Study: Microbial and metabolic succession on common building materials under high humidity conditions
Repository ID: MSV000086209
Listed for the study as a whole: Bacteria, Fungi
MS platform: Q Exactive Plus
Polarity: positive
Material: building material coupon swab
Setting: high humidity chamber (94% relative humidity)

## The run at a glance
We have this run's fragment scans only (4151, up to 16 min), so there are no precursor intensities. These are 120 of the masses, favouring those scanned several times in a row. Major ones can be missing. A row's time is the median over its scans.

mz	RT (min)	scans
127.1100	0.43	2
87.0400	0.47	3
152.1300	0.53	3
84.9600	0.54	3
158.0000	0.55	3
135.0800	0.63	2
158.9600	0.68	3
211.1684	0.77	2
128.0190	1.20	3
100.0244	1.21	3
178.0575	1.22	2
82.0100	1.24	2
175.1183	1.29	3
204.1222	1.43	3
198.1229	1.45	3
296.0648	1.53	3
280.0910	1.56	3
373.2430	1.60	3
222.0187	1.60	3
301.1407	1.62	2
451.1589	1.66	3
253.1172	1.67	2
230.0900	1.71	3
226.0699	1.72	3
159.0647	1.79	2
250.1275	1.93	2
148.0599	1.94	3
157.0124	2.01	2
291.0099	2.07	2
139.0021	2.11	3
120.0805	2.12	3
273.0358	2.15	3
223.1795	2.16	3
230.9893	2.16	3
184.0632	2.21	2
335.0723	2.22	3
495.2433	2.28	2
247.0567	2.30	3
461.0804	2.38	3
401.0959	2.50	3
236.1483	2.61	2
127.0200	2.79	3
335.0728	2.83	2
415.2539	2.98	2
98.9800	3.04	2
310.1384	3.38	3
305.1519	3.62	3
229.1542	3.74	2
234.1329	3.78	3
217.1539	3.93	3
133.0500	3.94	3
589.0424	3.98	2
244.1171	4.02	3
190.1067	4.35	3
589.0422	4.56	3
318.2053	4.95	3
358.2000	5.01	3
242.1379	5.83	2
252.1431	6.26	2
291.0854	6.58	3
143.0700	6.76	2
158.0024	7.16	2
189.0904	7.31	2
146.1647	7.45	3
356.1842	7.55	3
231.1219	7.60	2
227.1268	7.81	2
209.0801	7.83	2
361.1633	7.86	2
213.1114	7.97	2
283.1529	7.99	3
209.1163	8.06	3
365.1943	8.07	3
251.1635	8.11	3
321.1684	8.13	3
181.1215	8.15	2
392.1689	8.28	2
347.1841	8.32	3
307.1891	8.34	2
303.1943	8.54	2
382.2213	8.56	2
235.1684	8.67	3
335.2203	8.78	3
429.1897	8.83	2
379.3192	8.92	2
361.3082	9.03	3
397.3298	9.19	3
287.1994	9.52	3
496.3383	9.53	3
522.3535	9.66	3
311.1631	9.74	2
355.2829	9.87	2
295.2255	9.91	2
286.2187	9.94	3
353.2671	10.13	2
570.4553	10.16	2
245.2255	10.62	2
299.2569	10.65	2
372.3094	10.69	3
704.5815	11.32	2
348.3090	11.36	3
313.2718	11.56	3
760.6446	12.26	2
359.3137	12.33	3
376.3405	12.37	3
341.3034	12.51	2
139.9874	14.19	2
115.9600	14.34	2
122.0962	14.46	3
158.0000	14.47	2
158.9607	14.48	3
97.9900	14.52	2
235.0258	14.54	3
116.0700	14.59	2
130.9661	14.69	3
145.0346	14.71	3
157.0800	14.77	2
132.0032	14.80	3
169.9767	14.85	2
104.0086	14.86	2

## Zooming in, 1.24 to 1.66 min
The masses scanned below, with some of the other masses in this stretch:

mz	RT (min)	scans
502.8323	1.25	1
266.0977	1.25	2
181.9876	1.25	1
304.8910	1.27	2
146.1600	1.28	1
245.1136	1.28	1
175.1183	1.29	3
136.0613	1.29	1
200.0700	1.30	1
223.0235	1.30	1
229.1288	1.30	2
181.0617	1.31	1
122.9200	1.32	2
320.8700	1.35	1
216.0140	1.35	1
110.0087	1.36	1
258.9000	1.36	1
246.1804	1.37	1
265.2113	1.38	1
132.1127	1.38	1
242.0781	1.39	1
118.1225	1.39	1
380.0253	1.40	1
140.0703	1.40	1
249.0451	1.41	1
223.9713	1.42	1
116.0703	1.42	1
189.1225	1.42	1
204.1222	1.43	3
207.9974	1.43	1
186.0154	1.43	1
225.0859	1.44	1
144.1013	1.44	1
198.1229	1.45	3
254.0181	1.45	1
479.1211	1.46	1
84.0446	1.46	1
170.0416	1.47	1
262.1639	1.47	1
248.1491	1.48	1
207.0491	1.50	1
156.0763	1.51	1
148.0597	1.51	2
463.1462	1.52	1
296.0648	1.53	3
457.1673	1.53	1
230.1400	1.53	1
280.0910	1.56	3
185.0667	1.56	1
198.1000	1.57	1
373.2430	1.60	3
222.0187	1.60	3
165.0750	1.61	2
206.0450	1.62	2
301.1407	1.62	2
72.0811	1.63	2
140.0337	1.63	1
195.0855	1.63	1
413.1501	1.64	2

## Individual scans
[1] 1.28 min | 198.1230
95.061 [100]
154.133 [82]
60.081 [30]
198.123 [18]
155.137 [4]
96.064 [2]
[M+H]+ of C9H15N3O2, probably Hercynine, C[N+](C)(C)C(Cc1cnc[nH]1)C(=O)[O-].
Annotated peaks: 198.123 C9H16N3O2+ precursor | 154.133 C8H16N3+ (loss of CO2) | 95.061 C5H7N2+ (loss of C4H9NO2) | 60.081 C3H10N+ protonated trimethylamine
Structure candidates for C9H15N3O2 [M+H]+, most likely first: Hercynine, C[N+](C)(C)C(Cc1cnc[nH]1)C(=O)[O-] (0.70) | other (0.30)

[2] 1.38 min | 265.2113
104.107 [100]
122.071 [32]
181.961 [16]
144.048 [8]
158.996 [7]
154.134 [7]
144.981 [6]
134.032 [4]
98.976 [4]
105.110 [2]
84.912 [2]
Fragments with one fitting formula: 154.134 C8H16N3+, 104.107 C5H14NO+.

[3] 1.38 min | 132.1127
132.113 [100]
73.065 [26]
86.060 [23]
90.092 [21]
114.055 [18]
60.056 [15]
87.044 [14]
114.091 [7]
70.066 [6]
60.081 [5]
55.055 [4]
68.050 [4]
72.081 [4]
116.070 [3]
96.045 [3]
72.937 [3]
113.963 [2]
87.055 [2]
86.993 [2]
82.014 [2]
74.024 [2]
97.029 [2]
Likely formula C5H13N3O ([M+H]+, ion C5H14N3O+). Likely class: Organonitrogen compounds.
Annotated peaks: 132.113 C5H14N3O+ precursor | 90.092 C4H12NO+ (loss of CH2N2) | 87.055 C3H7N2O+ (loss of C2H7N) | 86.060 C4H8NO+ (loss of CH6N2) | 73.065 C4H9O+ (loss of CH5N3) | 72.081 C4H10N+ (loss of CH4N2O) | 70.066 C4H8N+ (loss of CH6N2O) | 68.050 C4H6N+ | 60.081 C3H10N+ (loss of C2H4N2O) | 55.055 C4H7+ (loss of CH7N3O)
Structure candidates for C5H13N3O [M+H]+, most likely first: 4-Guanidino-1-butanol, N=C(N)NCCCCO (0.21) | other (0.79)

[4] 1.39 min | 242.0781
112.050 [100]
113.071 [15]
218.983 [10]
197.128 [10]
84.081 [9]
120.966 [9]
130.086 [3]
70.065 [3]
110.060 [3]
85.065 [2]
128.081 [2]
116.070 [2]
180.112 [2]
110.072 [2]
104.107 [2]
Fragments with one fitting formula: 113.071 C5H9N2O+, 112.050 C4H6N3O+, 84.081 C5H10N+.

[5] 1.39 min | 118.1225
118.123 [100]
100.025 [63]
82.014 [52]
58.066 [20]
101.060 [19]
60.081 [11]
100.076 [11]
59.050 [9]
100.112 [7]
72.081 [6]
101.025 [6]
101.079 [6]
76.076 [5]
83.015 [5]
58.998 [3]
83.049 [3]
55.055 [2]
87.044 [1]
The ion is C6H16NO+.

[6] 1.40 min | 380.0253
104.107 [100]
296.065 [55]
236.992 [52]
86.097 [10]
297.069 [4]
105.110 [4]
Candidate ion formulas, none certain: C10H17NNaO9P2+ 0.25. Fragments with one fitting formula: 104.107 C5H14NO+, 86.097 C5H12N+.

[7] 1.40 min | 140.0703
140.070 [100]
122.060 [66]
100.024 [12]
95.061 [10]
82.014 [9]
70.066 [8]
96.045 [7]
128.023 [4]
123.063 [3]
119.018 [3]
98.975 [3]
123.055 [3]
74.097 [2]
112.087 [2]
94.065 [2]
Likely formula C7H9NO2 ([M+H]+, ion C7H10NO2+). A better scan would help confirm this.
Annotated peaks: 140.070 C7H10NO2+ precursor | 122.060 C7H8NO+ (loss of H2O) | 96.045 C5H6NO+ (loss of C2H4O) | 70.066 C4H8N+ (loss of C3H2O2)

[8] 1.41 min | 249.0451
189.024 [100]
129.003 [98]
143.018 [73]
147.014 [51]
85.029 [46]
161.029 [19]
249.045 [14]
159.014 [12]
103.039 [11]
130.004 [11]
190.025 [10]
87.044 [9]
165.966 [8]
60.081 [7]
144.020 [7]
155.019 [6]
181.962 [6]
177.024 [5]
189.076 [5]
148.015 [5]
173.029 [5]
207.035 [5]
Losses from the precursor: C2H4O2 to 189.024.

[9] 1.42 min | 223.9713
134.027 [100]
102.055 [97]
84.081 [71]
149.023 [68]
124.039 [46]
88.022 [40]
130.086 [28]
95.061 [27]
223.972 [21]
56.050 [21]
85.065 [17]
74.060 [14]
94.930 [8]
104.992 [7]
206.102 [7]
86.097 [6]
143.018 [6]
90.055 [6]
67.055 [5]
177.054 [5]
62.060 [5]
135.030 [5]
No annotation.

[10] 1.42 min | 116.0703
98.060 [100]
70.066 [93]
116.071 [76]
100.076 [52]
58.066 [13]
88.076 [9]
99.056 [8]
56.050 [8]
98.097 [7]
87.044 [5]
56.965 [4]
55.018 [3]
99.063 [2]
The ion is C5H10NO2+. May be an in-source fragment.
Annotated peaks: 116.071 C5H10NO2+ precursor | 98.060 C5H8NO+ (loss of H2O) | 88.076 C4H10NO+ (loss of CO) | 87.044 C4H7O2+ (loss of CH3N) | 70.066 C4H8N+ (loss of CH2O2) | 58.066 C3H8N+ (loss of C2H2O2) | 56.050 C3H6N+ (loss of C2H4O2)

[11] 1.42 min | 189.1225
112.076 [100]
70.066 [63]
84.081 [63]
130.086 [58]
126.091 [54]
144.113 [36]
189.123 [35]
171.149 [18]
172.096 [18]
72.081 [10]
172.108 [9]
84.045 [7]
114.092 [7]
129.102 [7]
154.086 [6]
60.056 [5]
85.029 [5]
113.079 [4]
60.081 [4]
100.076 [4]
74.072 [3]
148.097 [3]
Likely formula C8H16N2O3 ([M+H]+, ion C8H17N2O3+).
Annotated peaks: 189.123 C8H17N2O3+ precursor | 172.096 C8H14NO3+ (loss of NH3) | 154.086 C8H12NO2+ (loss of H2O + NH3) | 130.086 C6H12NO2+ (loss of C2H5NO) | 129.102 C6H13N2O+ (loss of C2H4O2) | 126.091 C7H12NO+ (loss of CH5NO2) | 114.092 C6H12NO+ (loss of C2H5NO2) | 112.076 C6H10NO+ (loss of C2H7NO2) | 85.029 C4H5O2+ (loss of C4H12N2O) | 84.081 C5H10N+ (loss of C3H7NO3) | 84.045 C4H6NO+ (loss of C4H11NO2) | 72.081 C4H10N+ (loss of C4H7NO3) | 70.066 C4H8N+ (loss of C4H9NO3) | 60.081 C3H10N+ (loss of C5H7NO3)
Structure candidates for C8H16N2O3 [M+H]+, most likely first: CC(=O)NCCCC(N)CC(=O)O (0.30) | N-alpha-acetyllysine, CC(=O)NC(CCCCN)C(=O)O (0.11) | other (0.59)

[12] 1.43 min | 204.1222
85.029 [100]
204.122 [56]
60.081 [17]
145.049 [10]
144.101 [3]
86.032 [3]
Acetylcarnitine, C9H18NO4, [M]+, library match (level 2). SMILES CC(=O)OC(CC(=O)O)C[N+](C)(C)C.
Annotated peaks: 204.122 C9H18NO4+ precursor | 145.049 C6H9O4+ (loss of C3H9N) | 144.101 C7H14NO2+ (loss of C2H4O2) | 85.029 C4H5O2+ acylcarnitine marker | 60.081 C3H10N+ protonated trimethylamine

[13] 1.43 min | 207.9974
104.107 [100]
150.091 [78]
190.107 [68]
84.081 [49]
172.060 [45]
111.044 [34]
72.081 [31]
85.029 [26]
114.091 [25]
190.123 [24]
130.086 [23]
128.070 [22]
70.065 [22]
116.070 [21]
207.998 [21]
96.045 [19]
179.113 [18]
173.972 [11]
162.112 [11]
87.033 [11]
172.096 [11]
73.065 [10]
Unknown.

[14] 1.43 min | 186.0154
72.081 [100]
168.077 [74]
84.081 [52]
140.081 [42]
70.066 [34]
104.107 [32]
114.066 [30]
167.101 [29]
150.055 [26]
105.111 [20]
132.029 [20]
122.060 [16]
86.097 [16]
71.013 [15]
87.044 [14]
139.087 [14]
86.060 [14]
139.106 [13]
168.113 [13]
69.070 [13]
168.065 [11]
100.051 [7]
The ion is C5H9KNO4+. This ion alone may not settle the call. Much of the strong signal is not assigned to this ion.

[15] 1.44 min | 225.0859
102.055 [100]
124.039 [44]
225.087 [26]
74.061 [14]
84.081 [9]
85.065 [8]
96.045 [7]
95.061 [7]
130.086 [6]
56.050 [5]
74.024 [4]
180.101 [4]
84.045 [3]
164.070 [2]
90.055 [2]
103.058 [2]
The ion is C10H13N2O4+. Likely class: Carboxylic acids and derivatives.
Annotated peaks: 225.087 C10H13N2O4+ precursor | 124.039 C6H6NO2+ (loss of C4H7NO2) | 102.055 C4H8NO2+ (loss of C6H5NO2) | 96.045 C5H6NO+ (loss of C5H7NO3) | 95.061 C5H7N2+ (loss of C5H6O4) | 85.065 C5H9O+ (loss of C5H4N2O3) | 84.081 C5H10N+ (loss of C5H3NO4) | 74.061 C3H8NO+ (loss of C7H5NO3) | 74.024 C2H4NO2+ (loss of C8H9NO2) | 56.050 C3H6N+ (loss of C7H7NO4)

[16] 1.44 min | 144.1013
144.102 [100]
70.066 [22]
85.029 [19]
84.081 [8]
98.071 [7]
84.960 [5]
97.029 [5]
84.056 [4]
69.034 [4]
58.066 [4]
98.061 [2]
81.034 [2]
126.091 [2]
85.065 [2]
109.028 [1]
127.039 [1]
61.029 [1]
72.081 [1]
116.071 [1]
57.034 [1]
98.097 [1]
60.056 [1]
The ion is C7H14NO2+.
Annotated peaks: 144.102 C7H14NO2+ precursor | 126.091 C7H12NO+ (loss of H2O) | 98.061 C5H8NO+ (loss of C2H6O) | 85.065 C5H9O+ (loss of C2H5NO) | 85.029 C4H5O2+ (loss of C3H9N) | 84.081 C5H10N+ (loss of C2H4O2) | 81.034 C5H5O+ | 72.081 C4H10N+ (loss of C3H4O2) | 70.066 C4H8N+ (loss of C3H6O2) | 69.034 C4H5O+ (loss of C3H9NO) | 61.029 C2H5O2+ (loss of C5H9N) | 58.066 C3H8N+ (loss of C4H6O2)

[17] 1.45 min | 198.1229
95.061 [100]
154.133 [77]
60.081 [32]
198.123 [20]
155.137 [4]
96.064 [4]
The ion is C9H16N3O2+. Likely class: Carboxylic acids and derivatives.
Annotated peaks: 198.123 C9H16N3O2+ precursor | 154.133 C8H16N3+ (loss of CO2) | 95.061 C5H7N2+ (loss of C4H9NO2) | 60.081 C3H10N+ (loss of C6H6N2O2)

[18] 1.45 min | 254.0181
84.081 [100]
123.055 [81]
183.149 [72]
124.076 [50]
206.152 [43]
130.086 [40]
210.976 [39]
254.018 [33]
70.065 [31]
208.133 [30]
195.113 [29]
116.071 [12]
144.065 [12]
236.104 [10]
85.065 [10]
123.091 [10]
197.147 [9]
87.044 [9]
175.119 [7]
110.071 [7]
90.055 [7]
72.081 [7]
Fragments with one fitting formula: 90.055 C3H8NO2+.

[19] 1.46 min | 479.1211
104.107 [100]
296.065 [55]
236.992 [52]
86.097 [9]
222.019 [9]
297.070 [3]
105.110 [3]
Candidate ion formulas, none certain: C20H23N4O8S+ 0.13. Fragments with one fitting formula: 104.107 C5H14NO+, 86.097 C5H12N+.

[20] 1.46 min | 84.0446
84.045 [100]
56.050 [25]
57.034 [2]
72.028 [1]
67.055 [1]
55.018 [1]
Likely formula C4H5NO ([M+H]+, ion C4H6NO+).
Annotated peaks: 84.045 C4H6NO+ precursor | 57.034 C3H5O+ (loss of HCN) | 56.050 C3H6N+ (loss of CO)

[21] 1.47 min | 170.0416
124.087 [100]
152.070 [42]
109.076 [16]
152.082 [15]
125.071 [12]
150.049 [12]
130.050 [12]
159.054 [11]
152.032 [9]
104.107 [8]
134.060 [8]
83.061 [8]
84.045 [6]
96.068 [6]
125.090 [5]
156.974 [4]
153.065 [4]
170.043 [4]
The ion is C5H9NNaO4+. This ion alone may not settle the call. Much of the strong signal is not assigned to this ion.

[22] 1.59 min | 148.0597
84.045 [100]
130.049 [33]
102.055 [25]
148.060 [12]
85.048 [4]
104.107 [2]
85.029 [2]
C5H9NO4, seen as [M+H]+. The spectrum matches glutamic acid, NC(CCC(=O)O)C(=O)O (MSI level 2).
Annotated peaks: 148.060 C5H10NO4+ precursor | 130.049 C5H8NO3+ (loss of H2O) | 102.055 C4H8NO2+ (loss of CH2O2) | 85.029 C4H5O2+ (loss of CH5NO2) | 84.045 C4H6NO+ (loss of CH2O2 + H2O)

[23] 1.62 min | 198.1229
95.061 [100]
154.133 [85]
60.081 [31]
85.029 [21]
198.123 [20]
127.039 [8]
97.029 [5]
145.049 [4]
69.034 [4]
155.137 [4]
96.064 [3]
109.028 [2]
The ion is C9H16N3O2+.
Annotated peaks: 198.123 C9H16N3O2+ precursor | 154.133 C8H16N3+ (loss of CO2) | 97.029 C5H5O2+ (loss of C4H11N3) | 95.061 C5H7N2+ (loss of C4H9NO2) | 85.029 C4H5O2+ (loss of C5H11N3) | 69.034 C4H5O+ (loss of C5H11N3O) | 60.081 C3H10N+ (loss of C6H6N2O2)

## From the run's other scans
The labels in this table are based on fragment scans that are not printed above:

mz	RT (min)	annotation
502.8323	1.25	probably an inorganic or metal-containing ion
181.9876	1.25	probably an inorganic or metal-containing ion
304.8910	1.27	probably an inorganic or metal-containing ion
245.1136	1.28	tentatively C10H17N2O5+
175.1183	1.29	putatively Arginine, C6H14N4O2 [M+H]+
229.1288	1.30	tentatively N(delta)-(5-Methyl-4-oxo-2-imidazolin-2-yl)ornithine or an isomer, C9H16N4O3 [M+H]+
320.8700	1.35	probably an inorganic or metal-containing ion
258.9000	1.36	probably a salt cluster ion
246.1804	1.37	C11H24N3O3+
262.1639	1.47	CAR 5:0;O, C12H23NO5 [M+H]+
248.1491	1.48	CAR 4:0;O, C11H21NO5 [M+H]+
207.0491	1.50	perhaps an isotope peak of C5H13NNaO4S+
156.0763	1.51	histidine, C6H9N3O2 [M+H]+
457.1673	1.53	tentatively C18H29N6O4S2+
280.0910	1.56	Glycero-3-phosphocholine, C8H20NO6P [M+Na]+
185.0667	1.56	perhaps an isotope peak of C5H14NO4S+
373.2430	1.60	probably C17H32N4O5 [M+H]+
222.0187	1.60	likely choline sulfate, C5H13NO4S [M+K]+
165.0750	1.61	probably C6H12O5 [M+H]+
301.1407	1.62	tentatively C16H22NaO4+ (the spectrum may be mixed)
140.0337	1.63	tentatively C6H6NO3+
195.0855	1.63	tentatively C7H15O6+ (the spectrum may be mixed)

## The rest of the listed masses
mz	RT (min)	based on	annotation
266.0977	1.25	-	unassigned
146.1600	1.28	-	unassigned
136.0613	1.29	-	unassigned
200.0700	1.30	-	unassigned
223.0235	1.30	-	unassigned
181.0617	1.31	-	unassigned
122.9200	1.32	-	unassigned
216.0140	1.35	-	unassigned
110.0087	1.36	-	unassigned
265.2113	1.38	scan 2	unassigned
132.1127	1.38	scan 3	probably C5H13N3O [M+H]+
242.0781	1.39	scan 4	unassigned
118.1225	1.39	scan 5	probably C6H16NO+
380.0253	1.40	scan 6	unassigned
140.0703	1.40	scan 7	probably C7H9NO2 [M+H]+
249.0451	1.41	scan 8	unassigned
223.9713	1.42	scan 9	unassigned
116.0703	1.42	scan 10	C5H10NO2+
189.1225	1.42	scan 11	probably C8H16N2O3 [M+H]+
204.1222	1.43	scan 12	putatively Acetylcarnitine, C9H18NO4 [M]+
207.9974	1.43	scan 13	unassigned
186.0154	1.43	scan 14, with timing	probably [M+K]+ of the molecule that gives 148.0597 (putatively glutamic acid)
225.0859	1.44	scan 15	C10H13N2O4+
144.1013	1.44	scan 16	C7H14NO2+
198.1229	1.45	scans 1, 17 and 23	likely Hercynine, C9H15N3O2 [M+H]+
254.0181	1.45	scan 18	unassigned
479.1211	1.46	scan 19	unassigned
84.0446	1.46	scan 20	probably C4H5NO [M+H]+
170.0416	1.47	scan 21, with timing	probably [M+Na]+ of the molecule that gives 148.0597 (putatively glutamic acid)
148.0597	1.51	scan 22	putatively glutamic acid, C5H9NO4 [M+H]+
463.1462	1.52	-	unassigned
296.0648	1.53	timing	probably [M+K]+ of the molecule that gives 280.0910 (Glycero-3-phosphocholine)
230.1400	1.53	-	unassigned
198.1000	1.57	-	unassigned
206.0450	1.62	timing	probably [M+Na]+ of the molecule that gives 222.0187 (likely choline sulfate)
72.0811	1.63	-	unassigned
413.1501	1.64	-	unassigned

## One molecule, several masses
- At 1.51 min, 3 masses probably come from one molecule, putatively glutamic acid (C5H9NO4): 148.0597 [M+H]+, 170.0416 [M+Na]+ and 186.0154 [M+K]+.
- At 1.56 min, 2 masses probably come from one molecule, Glycero-3-phosphocholine (C8H20NO6P): 280.0910 [M+Na]+ and 296.0648 [M+K]+.
- At 1.60 min, 2 masses probably come from one molecule, likely choline sulfate (C5H13NO4S): 222.0187 [M+K]+ and 206.0450 [M+Na]+.